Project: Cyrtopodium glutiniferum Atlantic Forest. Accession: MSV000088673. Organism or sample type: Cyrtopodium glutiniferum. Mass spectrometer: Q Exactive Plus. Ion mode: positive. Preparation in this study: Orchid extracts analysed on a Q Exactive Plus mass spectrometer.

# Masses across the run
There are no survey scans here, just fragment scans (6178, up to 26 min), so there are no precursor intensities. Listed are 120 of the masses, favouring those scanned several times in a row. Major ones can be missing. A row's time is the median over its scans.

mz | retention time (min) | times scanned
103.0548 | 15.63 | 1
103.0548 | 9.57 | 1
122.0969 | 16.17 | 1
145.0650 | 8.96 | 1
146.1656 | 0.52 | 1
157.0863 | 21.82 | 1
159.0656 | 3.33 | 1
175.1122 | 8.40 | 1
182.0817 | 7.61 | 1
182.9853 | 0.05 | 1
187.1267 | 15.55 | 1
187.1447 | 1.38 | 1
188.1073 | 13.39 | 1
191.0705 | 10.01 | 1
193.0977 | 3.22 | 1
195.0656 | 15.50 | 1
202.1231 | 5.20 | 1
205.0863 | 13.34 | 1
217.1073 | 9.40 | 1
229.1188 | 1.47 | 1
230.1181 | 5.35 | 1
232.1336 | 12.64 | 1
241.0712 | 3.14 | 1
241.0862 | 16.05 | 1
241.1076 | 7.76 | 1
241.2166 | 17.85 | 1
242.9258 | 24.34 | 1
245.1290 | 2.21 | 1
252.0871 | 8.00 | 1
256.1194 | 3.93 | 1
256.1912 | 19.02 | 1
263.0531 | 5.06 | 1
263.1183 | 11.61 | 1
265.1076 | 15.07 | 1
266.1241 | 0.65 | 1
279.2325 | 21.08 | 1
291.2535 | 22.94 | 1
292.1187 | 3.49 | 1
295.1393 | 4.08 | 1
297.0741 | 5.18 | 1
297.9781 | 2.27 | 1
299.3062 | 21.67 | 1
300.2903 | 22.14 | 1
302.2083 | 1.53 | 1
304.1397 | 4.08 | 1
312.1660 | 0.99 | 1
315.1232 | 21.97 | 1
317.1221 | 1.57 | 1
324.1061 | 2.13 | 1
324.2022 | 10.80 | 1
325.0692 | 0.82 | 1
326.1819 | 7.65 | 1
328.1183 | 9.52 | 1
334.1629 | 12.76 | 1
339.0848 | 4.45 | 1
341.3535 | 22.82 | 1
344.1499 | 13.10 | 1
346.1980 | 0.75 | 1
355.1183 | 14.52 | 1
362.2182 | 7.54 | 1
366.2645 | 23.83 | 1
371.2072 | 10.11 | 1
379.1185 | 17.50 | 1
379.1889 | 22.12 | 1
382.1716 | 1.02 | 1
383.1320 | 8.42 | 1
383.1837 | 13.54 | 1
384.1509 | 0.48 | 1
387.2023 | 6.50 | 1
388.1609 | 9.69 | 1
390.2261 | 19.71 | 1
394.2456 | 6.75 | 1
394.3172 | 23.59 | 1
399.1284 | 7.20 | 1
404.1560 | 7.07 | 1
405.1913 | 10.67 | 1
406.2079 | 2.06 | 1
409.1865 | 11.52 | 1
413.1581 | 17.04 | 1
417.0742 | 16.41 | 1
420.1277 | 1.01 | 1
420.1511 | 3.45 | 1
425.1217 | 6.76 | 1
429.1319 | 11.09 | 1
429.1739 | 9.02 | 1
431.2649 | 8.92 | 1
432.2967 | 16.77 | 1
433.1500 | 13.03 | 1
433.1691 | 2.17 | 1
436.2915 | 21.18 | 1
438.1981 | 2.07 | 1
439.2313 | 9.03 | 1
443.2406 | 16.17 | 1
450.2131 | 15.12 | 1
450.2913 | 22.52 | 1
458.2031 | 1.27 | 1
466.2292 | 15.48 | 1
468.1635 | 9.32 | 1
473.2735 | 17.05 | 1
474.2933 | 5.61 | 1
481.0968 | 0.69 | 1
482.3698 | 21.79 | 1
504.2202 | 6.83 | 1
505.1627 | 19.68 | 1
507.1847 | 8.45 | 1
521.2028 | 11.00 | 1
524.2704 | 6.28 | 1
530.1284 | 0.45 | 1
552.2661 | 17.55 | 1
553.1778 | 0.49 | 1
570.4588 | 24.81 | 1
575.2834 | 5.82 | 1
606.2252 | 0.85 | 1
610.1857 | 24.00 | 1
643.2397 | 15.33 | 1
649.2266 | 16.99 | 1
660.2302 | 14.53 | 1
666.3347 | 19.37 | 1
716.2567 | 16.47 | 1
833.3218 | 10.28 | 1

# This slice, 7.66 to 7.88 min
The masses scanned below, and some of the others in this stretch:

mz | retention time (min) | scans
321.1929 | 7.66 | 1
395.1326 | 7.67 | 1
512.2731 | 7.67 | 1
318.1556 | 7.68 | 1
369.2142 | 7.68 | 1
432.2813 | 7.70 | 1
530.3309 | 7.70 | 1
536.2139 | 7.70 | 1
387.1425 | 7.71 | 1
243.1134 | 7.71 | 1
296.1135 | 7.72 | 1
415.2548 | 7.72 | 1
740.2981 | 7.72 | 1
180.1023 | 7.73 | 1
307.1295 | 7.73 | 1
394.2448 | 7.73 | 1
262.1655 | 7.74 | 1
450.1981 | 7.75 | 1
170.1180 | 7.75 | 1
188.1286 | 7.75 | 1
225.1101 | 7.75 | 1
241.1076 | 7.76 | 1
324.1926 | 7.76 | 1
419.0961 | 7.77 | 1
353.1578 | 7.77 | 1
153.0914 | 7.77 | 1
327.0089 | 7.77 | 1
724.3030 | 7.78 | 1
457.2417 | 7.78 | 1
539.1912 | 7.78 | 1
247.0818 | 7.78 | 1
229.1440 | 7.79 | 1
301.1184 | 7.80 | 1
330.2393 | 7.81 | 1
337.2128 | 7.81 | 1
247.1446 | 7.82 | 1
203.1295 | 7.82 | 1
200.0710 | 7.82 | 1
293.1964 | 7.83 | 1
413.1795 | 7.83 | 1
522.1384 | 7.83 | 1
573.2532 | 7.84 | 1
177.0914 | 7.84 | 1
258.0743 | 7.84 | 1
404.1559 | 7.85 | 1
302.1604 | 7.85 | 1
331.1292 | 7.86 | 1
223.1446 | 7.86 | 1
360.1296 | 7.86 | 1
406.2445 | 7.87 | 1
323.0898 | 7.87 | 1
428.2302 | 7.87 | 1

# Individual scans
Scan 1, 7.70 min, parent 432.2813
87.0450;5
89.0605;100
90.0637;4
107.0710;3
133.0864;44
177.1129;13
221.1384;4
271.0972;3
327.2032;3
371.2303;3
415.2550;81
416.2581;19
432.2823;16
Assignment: Likely Nonaethylene glycol, OCCOCCOCCOCCOCCOCCOCCOCCOCCO (C18H38O10, [M+NH4]+). Confidence 0.86. Likely class: Organooxygen compounds.
Possible structures for C18H38O10 [M+NH4]+ (probability):
- Nonaethylene glycol, OCCOCCOCCOCCOCCOCCOCCOCCOCCO, p=0.86
- not listed, p=0.14
Peaks:
- 87.0450 C4H7O2+
- 89.0605 C4H9O2+
- 133.0864 C6H13O3+
- 177.1129 C8H17O4+
- 415.2550 C18H39O10+ (loss of NH3)
- 432.2823 precursor

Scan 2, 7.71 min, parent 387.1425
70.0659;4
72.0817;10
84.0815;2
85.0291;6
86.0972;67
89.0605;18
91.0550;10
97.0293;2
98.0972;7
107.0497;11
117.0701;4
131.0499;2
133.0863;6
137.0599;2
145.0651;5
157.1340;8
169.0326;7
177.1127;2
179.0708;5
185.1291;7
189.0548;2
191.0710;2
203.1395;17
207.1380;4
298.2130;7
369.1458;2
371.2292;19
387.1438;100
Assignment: Fragments with one fitting formula: 157.1340 C8H17N2O+, 145.0651 C10H9O+, 133.0863 C6H13O3+, 117.0701 C9H9+, 107.0497 C7H7O+, 98.0972 C6H12N+, 91.0550 C7H7+, 89.0605 C4H9O2+, 86.0972 C5H12N+, 85.0291 C4H5O2+, 70.0659 C4H8N+. Possible markers: 89.0605 (polyethylene glycol unit), 86.0972 (leucine or isoleucine immonium).

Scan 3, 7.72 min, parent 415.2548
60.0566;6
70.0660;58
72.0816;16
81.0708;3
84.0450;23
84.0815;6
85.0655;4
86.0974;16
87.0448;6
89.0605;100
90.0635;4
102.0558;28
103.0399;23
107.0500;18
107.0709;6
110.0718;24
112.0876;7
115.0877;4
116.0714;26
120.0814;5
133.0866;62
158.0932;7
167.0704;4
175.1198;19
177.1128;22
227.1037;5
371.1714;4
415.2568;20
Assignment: Comes out with scan 1, and together they fit one molecule, C18H38O10, as [M+NH4]+ there and [M+H]+ here. From this scan alone: Fragments with one fitting formula: 158.0932 C6H12N3O2+, 133.0866 C6H13O3+, 116.0714 C5H10NO2+, 112.0876 C5H10N3+, 110.0718 C5H8N3+, 107.0709 C4H11O3+, 107.0500 C7H7O+, 103.0399 C4H7O3+, 102.0558 C4H8NO2+, 89.0605 C4H9O2+, 87.0448 C4H7O2+, 86.0974 C5H12N+, 84.0815 C5H10N+, 84.0450 C4H6NO+, 72.0816 C4H10N+, 70.0660 C4H8N+. Possible markers: 133.0866 (polyethylene glycol unit), 110.0718 (histidine immonium), 89.0605 (polyethylene glycol unit).

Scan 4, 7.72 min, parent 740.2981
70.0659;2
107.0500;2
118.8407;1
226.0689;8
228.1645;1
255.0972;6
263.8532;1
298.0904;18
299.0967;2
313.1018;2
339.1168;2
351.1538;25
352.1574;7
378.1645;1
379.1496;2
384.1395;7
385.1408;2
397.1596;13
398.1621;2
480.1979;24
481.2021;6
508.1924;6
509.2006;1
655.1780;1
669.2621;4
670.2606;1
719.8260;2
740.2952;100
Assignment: Fragments with one fitting formula: 107.0500 C7H7O+, 70.0659 C4H8N+.

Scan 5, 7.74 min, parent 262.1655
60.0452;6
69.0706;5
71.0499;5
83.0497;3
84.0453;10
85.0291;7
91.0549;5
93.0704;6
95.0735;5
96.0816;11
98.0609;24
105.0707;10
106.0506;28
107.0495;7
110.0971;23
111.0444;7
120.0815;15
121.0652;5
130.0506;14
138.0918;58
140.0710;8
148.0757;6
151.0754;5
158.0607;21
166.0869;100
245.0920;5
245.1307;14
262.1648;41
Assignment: C12H24NO5+; most likely C12H23NO5 as [M+H]+. No structure assigned. Confidence 0.93.
Peaks:
- 60.0452 C2H6NO+
- 69.0706 C5H9+
- 71.0499 C4H7O+
- 84.0453 C4H6NO+
- 85.0291 C4H5O2+
- 91.0549 C7H7+
- 93.0704 C7H9+
- 96.0816 C6H10N+
- 98.0609 C5H8NO+
- 105.0707 C8H9+
- 106.0506 C3H8NO3+
- 107.0495 C7H7O+
- 110.0971 C7H12N+
- 111.0444 C6H7O2+
- 120.0815 C8H10N+
- 121.0652 C8H9O+
- 130.0506 C5H8NO3+
- 138.0918 C8H12NO+
- 140.0710 C7H10NO2+
- 148.0757 C9H10NO+
- 151.0754 C9H11O2+
- 166.0869 C9H12NO2+
- 262.1648 precursor

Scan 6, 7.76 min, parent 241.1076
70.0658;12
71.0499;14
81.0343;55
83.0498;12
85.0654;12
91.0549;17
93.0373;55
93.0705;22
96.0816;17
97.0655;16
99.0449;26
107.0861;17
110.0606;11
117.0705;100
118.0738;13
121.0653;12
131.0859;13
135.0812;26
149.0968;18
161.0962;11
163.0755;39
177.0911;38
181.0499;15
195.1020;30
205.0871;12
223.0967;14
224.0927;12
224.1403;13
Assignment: Neutral losses: H2O to 223.0967, 2 H2O to 205.0871, CH2O2 to 195.1020, CH2O2 + H2O to 177.0911. Fragments with one fitting formula: 149.0968 C10H13O+, 135.0812 C9H11O+, 131.0859 C10H11+, 121.0653 C8H9O+, 117.0705 C9H9+, 110.0606 C6H8NO+, 107.0861 C8H11+, 99.0449 C5H7O2+, 97.0655 C6H9O+, 96.0816 C6H10N+, 93.0705 C7H9+, 91.0549 C7H7+, 85.0654 C5H9O+, 83.0498 C5H7O+, 81.0343 C5H5O+, 71.0499 C4H7O+, 70.0658 C4H8N+. Possible markers: 91.0549 (benzyl or tropylium).

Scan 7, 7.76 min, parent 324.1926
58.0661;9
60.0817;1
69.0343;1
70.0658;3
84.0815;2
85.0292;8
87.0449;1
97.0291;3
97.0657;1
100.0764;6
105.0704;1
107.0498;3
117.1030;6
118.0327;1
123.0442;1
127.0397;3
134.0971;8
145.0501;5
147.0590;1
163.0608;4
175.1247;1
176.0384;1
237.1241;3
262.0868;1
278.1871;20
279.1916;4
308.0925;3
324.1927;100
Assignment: Neutral losses: CH2O2 to 278.1871. Fragments with one fitting formula: 145.0501 C6H9O4+, 134.0971 C9H12N+, 127.0397 C6H7O3+, 117.1030 C5H13N2O+, 107.0498 C7H7O+, 100.0764 C5H10NO+, 97.0291 C5H5O2+, 87.0449 C4H7O2+, 85.0292 C4H5O2+, 84.0815 C5H10N+, 70.0658 C4H8N+, 69.0343 C4H5O+. Possible markers: 85.0292 (the acylcarnitine marker), 70.0658 (proline immonium).

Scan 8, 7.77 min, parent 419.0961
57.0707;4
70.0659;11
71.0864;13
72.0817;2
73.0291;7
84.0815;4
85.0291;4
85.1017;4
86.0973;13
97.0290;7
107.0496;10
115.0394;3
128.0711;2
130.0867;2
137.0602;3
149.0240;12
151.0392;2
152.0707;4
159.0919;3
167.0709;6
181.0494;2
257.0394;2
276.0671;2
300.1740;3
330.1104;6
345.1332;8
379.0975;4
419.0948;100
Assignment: Fragments with one fitting formula: 130.0867 C6H12NO2+, 128.0711 C6H10NO2+, 115.0394 C5H7O3+, 107.0496 C7H7O+, 97.0290 C5H5O2+, 86.0973 C5H12N+, 85.1017 C6H13+, 85.0291 C4H5O2+, 84.0815 C5H10N+, 73.0291 C3H5O2+, 70.0659 C4H8N+. Possible markers: 86.0973 (leucine or isoleucine immonium), 84.0815 (lysine or pipecolate immonium), 70.0659 (proline immonium).

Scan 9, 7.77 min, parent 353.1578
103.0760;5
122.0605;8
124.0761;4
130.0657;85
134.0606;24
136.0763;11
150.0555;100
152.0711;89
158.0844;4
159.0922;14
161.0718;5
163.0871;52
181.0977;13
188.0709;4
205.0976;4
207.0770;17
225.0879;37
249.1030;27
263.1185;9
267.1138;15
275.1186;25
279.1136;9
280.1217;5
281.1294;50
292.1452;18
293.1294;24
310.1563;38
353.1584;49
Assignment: Fragments with one fitting formula: 163.0871 C9H11N2O+, 159.0922 C10H11N2+, 152.0711 C8H10NO2+, 150.0555 C8H8NO2+, 136.0763 C8H10NO+, 130.0657 C9H8N+, 122.0605 C7H8NO+. Possible markers: 130.0657 (indole methylene).

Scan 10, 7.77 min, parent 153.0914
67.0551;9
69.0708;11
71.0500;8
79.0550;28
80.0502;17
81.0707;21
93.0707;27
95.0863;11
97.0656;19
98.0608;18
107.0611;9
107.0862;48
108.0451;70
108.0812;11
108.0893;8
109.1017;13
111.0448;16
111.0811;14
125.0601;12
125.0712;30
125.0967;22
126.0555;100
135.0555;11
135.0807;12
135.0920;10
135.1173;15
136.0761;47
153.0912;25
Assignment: C9H13O2+; most likely C9H12O2 as [M+H]+. No structure assigned.

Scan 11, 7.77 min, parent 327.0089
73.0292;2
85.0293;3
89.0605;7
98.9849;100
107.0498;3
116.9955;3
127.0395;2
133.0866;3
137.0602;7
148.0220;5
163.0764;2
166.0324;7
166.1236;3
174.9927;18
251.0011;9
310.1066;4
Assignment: Ion formula C9H19Cl3O4P+; adduct and structure open.

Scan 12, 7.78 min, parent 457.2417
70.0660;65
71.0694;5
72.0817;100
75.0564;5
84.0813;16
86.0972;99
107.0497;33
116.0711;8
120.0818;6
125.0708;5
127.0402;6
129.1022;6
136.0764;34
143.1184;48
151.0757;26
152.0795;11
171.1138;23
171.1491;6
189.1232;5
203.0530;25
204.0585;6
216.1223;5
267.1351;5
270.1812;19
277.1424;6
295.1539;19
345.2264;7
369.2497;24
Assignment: Tentative composition C19H33N6O7+. The call may need more than this one scan. Confidence 0.59.
Peaks:
- 70.0660 C4H8N+
- 72.0817 C4H10N+
- 75.0564 C2H7N2O+
- 84.0813 C5H10N+
- 86.0972 C5H12N+
- 107.0497 C7H7O+
- 116.0711 C5H10NO2+
- 120.0818 C8H10N+
- 125.0708 C6H9N2O+
- 127.0402 C6H7O3+
- 129.1022 C6H13N2O+
- 136.0764 C8H10NO+
- 143.1184 C7H15N2O+
- 151.0757 C9H11O2+
- 171.1138 C8H15N2O2+
- 267.1351 C13H19N2O4+
- 270.1812 C11H22N6O2+•
- 277.1424 C12H17N6O2+
- 345.2264 C14H29N6O4+

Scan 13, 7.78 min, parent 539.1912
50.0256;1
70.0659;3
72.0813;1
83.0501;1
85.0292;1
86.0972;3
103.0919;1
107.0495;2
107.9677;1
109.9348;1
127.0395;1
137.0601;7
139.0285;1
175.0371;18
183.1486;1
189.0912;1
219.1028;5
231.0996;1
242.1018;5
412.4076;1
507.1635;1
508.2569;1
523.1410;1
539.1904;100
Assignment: Fragments with one fitting formula: 127.0395 C6H7O3+, 107.0495 C7H7O+, 86.0972 C5H12N+, 85.0292 C4H5O2+, 70.0659 C4H8N+. Possible markers: 86.0972 (leucine or isoleucine immonium), 70.0659 (proline immonium).

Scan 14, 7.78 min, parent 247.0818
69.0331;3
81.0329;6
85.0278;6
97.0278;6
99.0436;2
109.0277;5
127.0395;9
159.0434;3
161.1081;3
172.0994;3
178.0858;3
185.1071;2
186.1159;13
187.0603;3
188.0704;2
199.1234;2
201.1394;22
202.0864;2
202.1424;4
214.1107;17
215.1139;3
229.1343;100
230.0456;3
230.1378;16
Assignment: Tentative composition C10H15O7+. The call may need more than this one scan. Much of the strong signal is not assigned to this ion.

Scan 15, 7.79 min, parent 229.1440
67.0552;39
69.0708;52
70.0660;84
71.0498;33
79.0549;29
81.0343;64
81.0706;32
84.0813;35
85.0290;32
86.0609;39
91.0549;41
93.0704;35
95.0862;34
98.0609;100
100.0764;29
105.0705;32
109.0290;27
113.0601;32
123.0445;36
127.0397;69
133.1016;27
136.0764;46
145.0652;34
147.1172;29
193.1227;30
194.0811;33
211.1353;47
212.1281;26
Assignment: Neutral losses: 2 H2O to 193.1227. Fragments with one fitting formula: 127.0397 C6H7O3+, 113.0601 C6H9O2+, 95.0862 C7H11+, 93.0704 C7H9+, 85.0290 C4H5O2+, 84.0813 C5H10N+, 81.0706 C6H9+, 81.0343 C5H5O+, 79.0549 C6H7+, 71.0498 C4H7O+. Possible markers: 84.0813 (lysine or pipecolate immonium).

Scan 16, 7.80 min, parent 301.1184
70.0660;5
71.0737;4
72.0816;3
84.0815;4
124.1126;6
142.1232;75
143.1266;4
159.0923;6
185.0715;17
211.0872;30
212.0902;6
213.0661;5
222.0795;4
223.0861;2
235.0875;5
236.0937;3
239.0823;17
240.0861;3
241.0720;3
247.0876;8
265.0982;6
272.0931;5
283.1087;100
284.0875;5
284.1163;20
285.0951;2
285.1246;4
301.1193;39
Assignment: Tentatively 3,4,5-trihydroxy-1-(9H-pyrido[3,4-b]indol-1-yl)pentan-1-one, O=C(CC(O)C(O)CO)c1nccc2c1[nH]c1ccccc12 (C16H16N2O4, [M+H]+). Confidence 0.50. Likely class: Harmala alkaloids.
Possible structures for C16H16N2O4 [M+H]+ (probability):
- 3,4,5-trihydroxy-1-(9H-pyrido[3,4-b]indol-1-yl)pentan-1-one, O=C(CC(O)C(O)CO)c1nccc2c1[nH]c1ccccc12, p=0.50
- 3,4,5-trihydroxy-2-(9H-pyrido[3,4-b]indol-1-yl)pentanal, O=CC(c1nccc2c1[nH]c1ccccc12)C(O)C(O)CO, p=0.05
- not listed, p=0.45
Peaks:
- 70.0660 C4H8N+
- 159.0923 C10H11N2+
- 185.0715 C11H9N2O+
- 211.0872 C13H11N2O+ (loss of C3H6O3)
- 213.0661 C12H9N2O2+ (loss of C4H8O2)
- 235.0875 C15H11N2O+
- 239.0823 C14H11N2O2+ (loss of C2H6O2)
- 247.0876 C16H11N2O+ (loss of 3 H2O)
- 265.0982 C16H13N2O2+ (loss of 2 H2O)
- 272.0931 C15H14NO4+ (loss of CH3N)
- 283.1087 C16H15N2O3+ (loss of H2O)
- 284.1163 C16H16N2O3+•
- 301.1193 precursor

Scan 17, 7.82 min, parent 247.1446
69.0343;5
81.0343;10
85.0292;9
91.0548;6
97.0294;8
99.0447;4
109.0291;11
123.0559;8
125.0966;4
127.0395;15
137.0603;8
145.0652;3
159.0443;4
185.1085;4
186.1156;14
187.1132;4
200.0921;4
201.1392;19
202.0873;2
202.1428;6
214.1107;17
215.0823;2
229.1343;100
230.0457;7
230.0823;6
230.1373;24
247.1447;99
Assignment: Ion formula C14H19N2O2+; adduct and structure open. Confidence 0.98.
Peaks:
- 69.0343 C4H5O+
- 81.0343 C5H5O+
- 85.0292 C4H5O2+
- 91.0548 C7H7+
- 97.0294 C5H5O2+
- 99.0447 C5H7O2+
- 109.0291 C6H5O2+
- 123.0559 C6H7N2O+
- 137.0603 C8H9O2+
- 159.0443 C10H7O2+ (loss of C4H12N2)
- 186.1156 C12H14N2+•
- 201.1392 C13H17N2+ (loss of CH2O2)
- 214.1107 C13H14N2O+•
- 229.1343 C14H17N2O+ (loss of H2O)
- 247.1447 precursor

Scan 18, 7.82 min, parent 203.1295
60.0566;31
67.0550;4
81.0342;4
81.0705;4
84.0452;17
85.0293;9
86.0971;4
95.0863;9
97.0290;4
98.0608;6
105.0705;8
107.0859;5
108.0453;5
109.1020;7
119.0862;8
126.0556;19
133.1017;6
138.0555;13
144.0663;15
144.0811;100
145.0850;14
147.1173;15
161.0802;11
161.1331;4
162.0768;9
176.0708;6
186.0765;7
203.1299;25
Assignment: C11H15N4+; most likely C11H14N4 as [M+H]+. No structure assigned. Confidence 0.79.
Possible structures for C11H14N4 [M+H]+ (probability):
- 2-[2-(1H-indol-3-yl)ethyl]guanidine, NC(N)=NCCc1c[nH]c2ccccc12, p=0.13
- not listed, p=0.87
Peaks:
- 67.0550 C5H7+
- 95.0863 C7H11+
- 105.0705 C8H9+ (loss of C3H6N4)
- 107.0859 C8H11+ (loss of C3H4N4)
- 109.1020 C8H13+ (loss of C3H2N4)
- 119.0862 C9H11+ (loss of C2H4N4)
- 144.0811 C10H10N+ (loss of CH5N3)
- 203.1299 precursor

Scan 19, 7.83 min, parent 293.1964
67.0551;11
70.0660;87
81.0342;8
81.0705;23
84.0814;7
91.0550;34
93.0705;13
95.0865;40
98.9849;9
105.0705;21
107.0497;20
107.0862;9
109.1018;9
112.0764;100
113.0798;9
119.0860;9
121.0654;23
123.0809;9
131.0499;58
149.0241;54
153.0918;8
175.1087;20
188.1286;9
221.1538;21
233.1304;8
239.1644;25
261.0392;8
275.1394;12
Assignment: Neutral losses: 3 H2O to 239.1644. Fragments with one fitting formula: 112.0764 C6H10NO+, 93.0705 C7H9+, 91.0550 C7H7+, 84.0814 C5H10N+, 81.0705 C6H9+, 81.0342 C5H5O+, 67.0551 C5H7+. Possible markers: 91.0550 (benzyl or tropylium).

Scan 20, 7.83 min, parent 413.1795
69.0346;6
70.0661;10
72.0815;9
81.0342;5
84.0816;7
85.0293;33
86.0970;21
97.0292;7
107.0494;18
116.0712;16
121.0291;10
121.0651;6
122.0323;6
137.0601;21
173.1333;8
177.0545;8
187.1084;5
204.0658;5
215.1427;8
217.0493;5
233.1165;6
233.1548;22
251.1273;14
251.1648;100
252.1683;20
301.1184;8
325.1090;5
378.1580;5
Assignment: Neutral losses: C6H10O5 to 251.1273. Fragments with one fitting formula: 173.1333 C13H17+, 121.0651 C8H9O+, 116.0712 C5H10NO2+, 107.0494 C7H7O+, 97.0292 C5H5O2+, 86.0970 C5H12N+, 85.0293 C4H5O2+, 84.0816 C5H10N+, 72.0815 C4H10N+. Possible markers: 86.0970 (leucine or isoleucine immonium).

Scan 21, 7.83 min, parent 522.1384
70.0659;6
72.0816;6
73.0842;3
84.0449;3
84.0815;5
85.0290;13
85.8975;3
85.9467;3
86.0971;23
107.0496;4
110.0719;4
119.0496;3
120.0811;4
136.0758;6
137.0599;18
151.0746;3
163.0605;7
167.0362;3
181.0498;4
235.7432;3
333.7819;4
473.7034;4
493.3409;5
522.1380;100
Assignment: Fragments with one fitting formula: 120.0811 C8H10N+, 110.0719 C5H8N3+, 107.0496 C7H7O+, 86.0971 C5H12N+, 85.0290 C4H5O2+, 84.0815 C5H10N+, 84.0449 C4H6NO+, 72.0816 C4H10N+, 70.0659 C4H8N+. Possible markers: 120.0811 (phenylalanine immonium), 110.0719 (histidine immonium), 86.0971 (leucine or isoleucine immonium).

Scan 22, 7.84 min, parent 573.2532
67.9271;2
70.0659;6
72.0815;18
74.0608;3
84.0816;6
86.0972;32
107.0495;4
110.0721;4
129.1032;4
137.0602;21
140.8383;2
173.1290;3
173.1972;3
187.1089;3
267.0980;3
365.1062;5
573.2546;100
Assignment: Fragments with one fitting formula: 173.1290 C8H17N2O2+, 129.1032 C6H13N2O+, 110.0721 C5H8N3+, 107.0495 C7H7O+, 86.0972 C5H12N+, 84.0816 C5H10N+, 74.0608 C3H8NO+, 72.0815 C4H10N+, 70.0659 C4H8N+. Possible markers: 86.0972 (leucine or isoleucine immonium), 84.0816 (lysine or pipecolate immonium), 70.0659 (proline immonium). Formula candidates: C23H37N6O11+, score 0.09.

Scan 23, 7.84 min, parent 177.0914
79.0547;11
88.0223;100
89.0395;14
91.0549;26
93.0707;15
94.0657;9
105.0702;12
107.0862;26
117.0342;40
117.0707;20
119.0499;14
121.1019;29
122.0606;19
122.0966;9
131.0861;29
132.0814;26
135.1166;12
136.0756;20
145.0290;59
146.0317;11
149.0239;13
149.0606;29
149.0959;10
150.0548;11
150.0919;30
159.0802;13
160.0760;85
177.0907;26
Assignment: Tentative composition C11H13O2+.

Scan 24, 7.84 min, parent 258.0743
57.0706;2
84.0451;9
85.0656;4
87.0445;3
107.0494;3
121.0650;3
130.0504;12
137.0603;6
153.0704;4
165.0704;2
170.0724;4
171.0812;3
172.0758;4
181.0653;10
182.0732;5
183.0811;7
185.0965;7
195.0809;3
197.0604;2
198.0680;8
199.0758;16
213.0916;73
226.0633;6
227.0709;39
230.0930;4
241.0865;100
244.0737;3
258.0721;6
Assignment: Fragments with one fitting formula: 130.0504 C5H8NO3+, 84.0451 C4H6NO+.

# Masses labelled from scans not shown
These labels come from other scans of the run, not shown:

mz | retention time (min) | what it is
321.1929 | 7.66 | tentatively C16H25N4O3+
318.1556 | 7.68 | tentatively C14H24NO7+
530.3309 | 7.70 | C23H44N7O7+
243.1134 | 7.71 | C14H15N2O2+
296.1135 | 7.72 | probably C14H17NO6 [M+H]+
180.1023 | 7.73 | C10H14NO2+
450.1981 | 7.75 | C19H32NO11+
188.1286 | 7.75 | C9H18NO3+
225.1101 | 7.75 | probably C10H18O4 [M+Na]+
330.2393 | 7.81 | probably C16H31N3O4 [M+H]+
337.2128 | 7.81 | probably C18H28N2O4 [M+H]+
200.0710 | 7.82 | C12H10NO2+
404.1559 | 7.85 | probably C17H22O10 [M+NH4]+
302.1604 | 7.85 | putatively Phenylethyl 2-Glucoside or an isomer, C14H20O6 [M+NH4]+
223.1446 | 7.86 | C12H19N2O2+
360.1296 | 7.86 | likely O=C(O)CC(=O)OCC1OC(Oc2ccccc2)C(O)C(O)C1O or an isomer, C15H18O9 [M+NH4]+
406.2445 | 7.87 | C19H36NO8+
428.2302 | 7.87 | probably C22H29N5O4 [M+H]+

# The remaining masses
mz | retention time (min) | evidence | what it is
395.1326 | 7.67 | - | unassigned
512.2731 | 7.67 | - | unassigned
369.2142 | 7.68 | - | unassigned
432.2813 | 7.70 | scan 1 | likely Nonaethylene glycol, C18H38O10 [M+NH4]+, usually a lab contaminant
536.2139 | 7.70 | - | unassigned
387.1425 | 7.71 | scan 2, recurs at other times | unassigned (perhaps background, or a peak's tail)
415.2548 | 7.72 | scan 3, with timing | probably [M+H]+ of the molecule that gives 432.2813 (likely Nonaethylene glycol), usually a lab contaminant
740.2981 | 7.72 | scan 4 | unassigned
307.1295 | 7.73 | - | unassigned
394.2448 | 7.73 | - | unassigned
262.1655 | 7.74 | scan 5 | probably C12H23NO5 [M+H]+
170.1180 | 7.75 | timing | probably [M+NH4]+ of the molecule that gives 153.0914 (C9H12O2)
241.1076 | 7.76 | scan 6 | unassigned
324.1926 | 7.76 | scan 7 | unassigned
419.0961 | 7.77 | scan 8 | unassigned
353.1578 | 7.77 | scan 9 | unassigned
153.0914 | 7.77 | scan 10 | probably C9H12O2 [M+H]+
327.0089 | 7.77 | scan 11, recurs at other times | probably C9H19Cl3O4P+ (perhaps background, or a peak's tail)
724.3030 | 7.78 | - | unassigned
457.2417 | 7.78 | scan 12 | tentatively C19H33N6O7+
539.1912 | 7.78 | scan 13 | unassigned
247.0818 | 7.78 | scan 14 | tentatively C10H15O7+ (the spectrum may be mixed)
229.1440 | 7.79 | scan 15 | unassigned
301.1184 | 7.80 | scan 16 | tentatively 3,4,5-trihydroxy-1-(9H-pyrido[3,4-b]indol-1-yl)pentan-1-one, C16H16N2O4 [M+H]+
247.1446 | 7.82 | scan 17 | C14H19N2O2+
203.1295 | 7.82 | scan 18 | probably C11H14N4 [M+H]+
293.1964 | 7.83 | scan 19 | unassigned
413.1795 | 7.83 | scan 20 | unassigned
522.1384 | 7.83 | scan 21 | unassigned
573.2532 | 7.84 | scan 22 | unassigned
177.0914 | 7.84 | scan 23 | tentatively C11H13O2+
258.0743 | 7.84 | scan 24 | unassigned
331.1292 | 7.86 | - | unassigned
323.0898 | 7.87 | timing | probably [M+K]+ of the molecule that gives 302.1604 (putatively Phenylethyl 2-Glucoside or an isomer)

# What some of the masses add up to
- At 7.70 min, 2 masses probably come from one molecule, likely Nonaethylene glycol (C18H38O10), usually a lab contaminant: 432.2813 [M+NH4]+ and 415.2548 [M+H]+.
- At 7.77 min, 2 masses probably come from one molecule, C9H12O2: 153.0914 [M+H]+ and 170.1180 [M+NH4]+.
- At 7.85 min, 2 masses probably come from one molecule, putatively Phenylethyl 2-Glucoside or an isomer (C14H20O6): 302.1604 [M+NH4]+ and 323.0898 [M+K]+.